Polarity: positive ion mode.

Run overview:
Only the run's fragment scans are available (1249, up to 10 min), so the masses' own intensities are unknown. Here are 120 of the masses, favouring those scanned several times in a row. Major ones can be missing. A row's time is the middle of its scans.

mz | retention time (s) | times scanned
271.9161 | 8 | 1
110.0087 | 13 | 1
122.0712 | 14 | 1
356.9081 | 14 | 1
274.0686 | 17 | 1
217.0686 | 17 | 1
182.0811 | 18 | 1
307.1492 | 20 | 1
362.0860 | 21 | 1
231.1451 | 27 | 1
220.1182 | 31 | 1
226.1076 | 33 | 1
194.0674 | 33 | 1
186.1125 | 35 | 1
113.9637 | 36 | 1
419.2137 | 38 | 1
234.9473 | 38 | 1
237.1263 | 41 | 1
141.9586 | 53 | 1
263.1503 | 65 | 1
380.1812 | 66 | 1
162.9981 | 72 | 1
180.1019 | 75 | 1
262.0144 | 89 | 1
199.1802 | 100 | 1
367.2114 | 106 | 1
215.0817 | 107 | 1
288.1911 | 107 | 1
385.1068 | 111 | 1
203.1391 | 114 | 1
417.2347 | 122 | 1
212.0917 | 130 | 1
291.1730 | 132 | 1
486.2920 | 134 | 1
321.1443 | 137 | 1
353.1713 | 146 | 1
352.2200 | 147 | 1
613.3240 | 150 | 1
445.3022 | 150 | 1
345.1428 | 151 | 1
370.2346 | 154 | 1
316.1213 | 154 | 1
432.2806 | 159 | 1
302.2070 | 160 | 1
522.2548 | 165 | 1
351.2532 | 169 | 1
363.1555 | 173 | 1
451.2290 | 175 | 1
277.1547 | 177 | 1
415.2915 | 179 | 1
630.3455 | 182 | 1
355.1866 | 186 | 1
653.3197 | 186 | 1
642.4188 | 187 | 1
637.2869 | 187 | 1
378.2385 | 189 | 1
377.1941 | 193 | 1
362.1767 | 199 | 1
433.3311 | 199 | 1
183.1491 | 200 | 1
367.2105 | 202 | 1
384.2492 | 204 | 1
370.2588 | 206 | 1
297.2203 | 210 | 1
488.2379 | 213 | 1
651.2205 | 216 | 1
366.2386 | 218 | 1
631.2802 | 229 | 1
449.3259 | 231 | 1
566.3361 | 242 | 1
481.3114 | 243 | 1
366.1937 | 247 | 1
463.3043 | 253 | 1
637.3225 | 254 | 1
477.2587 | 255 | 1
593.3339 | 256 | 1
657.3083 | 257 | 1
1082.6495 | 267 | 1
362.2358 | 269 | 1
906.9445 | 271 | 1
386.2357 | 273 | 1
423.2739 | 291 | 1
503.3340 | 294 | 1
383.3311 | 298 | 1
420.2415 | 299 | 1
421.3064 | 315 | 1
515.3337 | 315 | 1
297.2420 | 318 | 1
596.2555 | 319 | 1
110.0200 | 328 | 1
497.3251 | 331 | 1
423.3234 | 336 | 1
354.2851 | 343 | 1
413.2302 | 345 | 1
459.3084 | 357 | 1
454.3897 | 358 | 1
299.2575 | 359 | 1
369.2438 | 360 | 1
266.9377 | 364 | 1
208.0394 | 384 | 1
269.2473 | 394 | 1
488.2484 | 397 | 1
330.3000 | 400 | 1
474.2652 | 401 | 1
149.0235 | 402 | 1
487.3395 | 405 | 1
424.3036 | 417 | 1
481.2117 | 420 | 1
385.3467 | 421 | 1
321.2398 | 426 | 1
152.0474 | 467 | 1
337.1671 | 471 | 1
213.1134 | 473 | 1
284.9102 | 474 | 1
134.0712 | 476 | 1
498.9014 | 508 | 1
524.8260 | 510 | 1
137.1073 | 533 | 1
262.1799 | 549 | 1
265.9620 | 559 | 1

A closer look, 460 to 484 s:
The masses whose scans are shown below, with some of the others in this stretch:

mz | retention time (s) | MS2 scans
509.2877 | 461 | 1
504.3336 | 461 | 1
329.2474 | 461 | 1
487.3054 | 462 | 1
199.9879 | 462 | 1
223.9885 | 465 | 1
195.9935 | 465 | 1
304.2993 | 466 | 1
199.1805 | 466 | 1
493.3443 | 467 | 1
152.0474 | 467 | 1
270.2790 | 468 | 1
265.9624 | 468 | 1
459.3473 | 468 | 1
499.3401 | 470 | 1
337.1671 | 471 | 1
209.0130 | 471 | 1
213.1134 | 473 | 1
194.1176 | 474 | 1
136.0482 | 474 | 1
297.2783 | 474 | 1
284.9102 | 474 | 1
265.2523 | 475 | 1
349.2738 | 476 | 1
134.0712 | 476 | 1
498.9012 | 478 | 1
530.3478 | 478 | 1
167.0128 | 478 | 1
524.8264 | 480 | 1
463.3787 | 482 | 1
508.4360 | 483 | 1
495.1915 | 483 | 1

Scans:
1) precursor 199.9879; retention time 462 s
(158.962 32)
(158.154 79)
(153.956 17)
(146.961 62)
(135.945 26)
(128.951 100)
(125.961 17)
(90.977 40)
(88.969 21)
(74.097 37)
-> Reads as inorganic or metal-containing ion.

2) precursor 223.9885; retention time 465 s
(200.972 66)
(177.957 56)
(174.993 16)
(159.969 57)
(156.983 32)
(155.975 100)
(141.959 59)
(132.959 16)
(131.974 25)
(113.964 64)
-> Reads as inorganic or metal-containing ion.

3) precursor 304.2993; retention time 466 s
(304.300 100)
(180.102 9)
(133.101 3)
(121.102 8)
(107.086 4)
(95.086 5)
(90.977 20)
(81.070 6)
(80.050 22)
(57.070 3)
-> [M]+ of C21H38N; probably Cetylpyridinium, CCCCCCCCCCCCCCCC[n+]1ccccc1 or a near isomer. Class: Pyridines and derivatives. A better scan would help confirm this.
Annotated peaks: 57.070 = C4H9+; 80.050 = C5H6N+; 81.070 = C6H9+; 95.086 = C7H11+; 107.086 = C8H11+; 121.102 = C9H13+; 133.101 = C10H13+; 304.300 = C21H38N+ precursor

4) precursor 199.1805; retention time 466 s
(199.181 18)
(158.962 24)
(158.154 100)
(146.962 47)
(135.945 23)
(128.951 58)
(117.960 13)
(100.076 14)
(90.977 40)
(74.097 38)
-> Best ion formula, uncertain: C11H23N2O+. Much of the strong signal is not assigned to this ion.

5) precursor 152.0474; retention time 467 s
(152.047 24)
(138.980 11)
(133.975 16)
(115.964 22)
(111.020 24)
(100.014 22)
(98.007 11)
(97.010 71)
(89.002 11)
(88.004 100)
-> Best ion formula, uncertain: C6H11KNO+. Another ion of the same compound would help confirm this. Much of the strong signal is not assigned to this ion.

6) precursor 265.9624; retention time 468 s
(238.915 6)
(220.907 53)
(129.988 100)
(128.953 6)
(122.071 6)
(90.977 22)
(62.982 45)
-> Reads as inorganic or metal-containing ion.

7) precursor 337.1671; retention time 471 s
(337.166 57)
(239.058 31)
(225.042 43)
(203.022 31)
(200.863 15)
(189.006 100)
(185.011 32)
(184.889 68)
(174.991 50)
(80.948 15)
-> Reads as metal adduct ion.

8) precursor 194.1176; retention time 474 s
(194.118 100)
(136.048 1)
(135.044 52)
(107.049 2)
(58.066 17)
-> [M]+ of C11H16NO2; best candidate, uncertain: (4-carboxyphenyl)methyl-trimethylazanium, C[N+](C)(C)Cc1ccc(C(=O)O)cc1.
Annotated peaks: 58.066 = C3H8N+; 107.049 = C7H7O+; 135.044 = C8H7O2+; 194.118 = C11H16NO2+ precursor
Chance of each structure for C11H16NO2 [M]+: (4-carboxyphenyl)methyl-trimethylazanium, C[N+](C)(C)Cc1ccc(C(=O)O)cc1: 0.58; (3-carboxyphenyl)methyl-trimethylazanium, C[N+](C)(C)Cc1cccc(C(=O)O)c1: 0.06; not listed: 0.36

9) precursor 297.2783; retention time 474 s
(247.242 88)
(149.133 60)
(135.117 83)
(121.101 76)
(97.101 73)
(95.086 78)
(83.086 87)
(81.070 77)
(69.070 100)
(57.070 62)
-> Tentatively the lipid FA 18:1 methyl ester (C19H36O2, [M+H]+).
Annotated peaks: 57.070 = C4H9+; 69.070 = C5H9+; 81.070 = C6H9+; 83.086 = C6H11+; 95.086 = C7H11+; 97.101 = C7H13+; 121.101 = C9H13+; 135.117 = C10H15+; 149.133 = C11H17+; 247.242 = C18H31+

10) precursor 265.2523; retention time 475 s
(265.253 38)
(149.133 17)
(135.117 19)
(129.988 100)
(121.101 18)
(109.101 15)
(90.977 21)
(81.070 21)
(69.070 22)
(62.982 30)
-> Best ion formula, uncertain: C18H33O+. Much of the strong signal is not assigned to this ion.

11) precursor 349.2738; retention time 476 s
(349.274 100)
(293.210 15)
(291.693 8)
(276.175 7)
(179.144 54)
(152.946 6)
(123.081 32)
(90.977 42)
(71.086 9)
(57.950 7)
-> Likely formula C22H36O3 ([M+H]+, ion C22H37O3+).
Annotated peaks: 71.086 = C5H11+; 123.081 = C8H11O+; 179.144 = C12H19O+; 293.210 = C18H29O3+; 349.274 = C22H37O3+ precursor
Chance of each structure for C22H36O3 [M+H]+: 12,15-Epoxy-13,14-dimethyleicosa-10,12,14-trienoic acid, CCCCCc1oc(C=CCCCCCCCCC(=O)O)c(C)c1C: 0.23; not listed: 0.77

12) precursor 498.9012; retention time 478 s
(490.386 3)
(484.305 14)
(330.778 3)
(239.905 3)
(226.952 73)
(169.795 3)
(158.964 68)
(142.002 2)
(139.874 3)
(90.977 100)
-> Reads as salt cluster ion.

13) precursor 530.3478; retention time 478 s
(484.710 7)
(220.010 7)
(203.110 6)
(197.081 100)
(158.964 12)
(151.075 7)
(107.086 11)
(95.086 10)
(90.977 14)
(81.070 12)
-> Best ion formula, uncertain: C31H48NO6+. A better scan would help confirm this.
Annotated peaks: 81.070 = C6H9+; 95.086 = C7H11+; 107.086 = C8H11+; 151.075 = C9H11O2+; 197.081 = C10H13O4+

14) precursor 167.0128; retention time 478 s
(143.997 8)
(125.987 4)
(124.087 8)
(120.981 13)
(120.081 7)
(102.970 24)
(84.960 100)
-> Reads as inorganic or metal-containing ion.

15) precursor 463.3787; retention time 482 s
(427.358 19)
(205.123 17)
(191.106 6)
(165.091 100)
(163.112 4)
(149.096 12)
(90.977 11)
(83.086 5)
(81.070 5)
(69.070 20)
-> Tentatively Cc1c(C)c2c(c(C)c1O)CCC(C)(CCCC(C)CCCC(C)(O)CCCC(C)(C)O)O2 or a related isomer (C29H50O4, [M+H]+).
Annotated peaks: 69.070 = C5H9+; 81.070 = C6H9+; 83.086 = C6H11+; 149.096 = C10H13O+; 163.112 = C11H15O+; 165.091 = C10H13O2+; 191.106 = C12H15O2+; 205.123 = C13H17O2+; 427.358 = C29H47O2+
Chance of each structure for C29H50O4 [M+H]+: Cc1c(C)c2c(c(C)c1O)CCC(C)(CCCC(C)CCCC(C)(O)CCCC(C)(C)O)O2: 0.39; Cc1c(C)c2c(c(C)c1O)CCC(C)(CCCC(C)CC(O)CC(C)CCCC(C)(C)O)O2: 0.06; not listed: 0.55

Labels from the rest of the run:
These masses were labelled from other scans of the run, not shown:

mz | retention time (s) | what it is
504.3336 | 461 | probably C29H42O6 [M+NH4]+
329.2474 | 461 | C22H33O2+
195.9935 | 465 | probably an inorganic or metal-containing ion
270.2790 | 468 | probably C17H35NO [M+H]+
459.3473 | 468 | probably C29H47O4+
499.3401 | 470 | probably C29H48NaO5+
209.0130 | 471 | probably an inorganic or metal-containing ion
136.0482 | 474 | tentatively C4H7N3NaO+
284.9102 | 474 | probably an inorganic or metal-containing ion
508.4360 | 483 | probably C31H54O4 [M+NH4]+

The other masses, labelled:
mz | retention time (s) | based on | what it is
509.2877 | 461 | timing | probably [M+Na]+ of the molecule that gives 504.3336 (C29H42O6)
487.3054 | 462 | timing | probably [M+H]+ of the molecule that gives 504.3336 (C29H42O6)
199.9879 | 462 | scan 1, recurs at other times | probably an inorganic or metal-containing ion (perhaps background, or a peak's tail)
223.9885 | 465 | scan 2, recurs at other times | probably an inorganic or metal-containing ion (perhaps background, or a peak's tail)
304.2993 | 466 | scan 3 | likely Cetylpyridinium or an isomer, C21H38N [M]+, usually a lab contaminant
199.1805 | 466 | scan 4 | tentatively C11H23N2O+ (the spectrum may be mixed)
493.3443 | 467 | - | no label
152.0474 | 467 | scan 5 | tentatively C6H11KNO+ (the spectrum may be mixed)
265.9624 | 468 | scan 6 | probably an inorganic or metal-containing ion
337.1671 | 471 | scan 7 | probably a metal adduct ion
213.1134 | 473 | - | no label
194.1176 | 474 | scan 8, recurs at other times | tentatively (4-carboxyphenyl)methyl-trimethylazanium, C11H16NO2 [M]+, usually a lab contaminant (perhaps background, or a peak's tail)
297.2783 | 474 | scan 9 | tentatively FA 18:1 methyl ester, C19H36O2 [M+H]+
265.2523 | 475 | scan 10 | tentatively C18H33O+ (the spectrum may be mixed)
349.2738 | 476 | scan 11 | probably C22H36O3 [M+H]+
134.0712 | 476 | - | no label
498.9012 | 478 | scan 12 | probably a salt cluster ion
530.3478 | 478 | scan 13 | tentatively C31H48NO6+
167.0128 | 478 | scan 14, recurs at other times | probably an inorganic or metal-containing ion (perhaps background, or a peak's tail)
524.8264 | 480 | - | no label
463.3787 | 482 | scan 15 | tentatively Cc1c(C)c2c(c(C)c1O)CCC(C)(CCCC(C)CCCC(C)(O)CCCC(C)(C)O)O2 or an isomer, C29H50O4 [M+H]+
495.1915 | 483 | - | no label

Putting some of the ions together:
- At 461 s, 3 masses probably come from one molecule, C29H42O6: 504.3336 [M+NH4]+, 487.3054 [M+H]+ and 509.2877 [M+Na]+.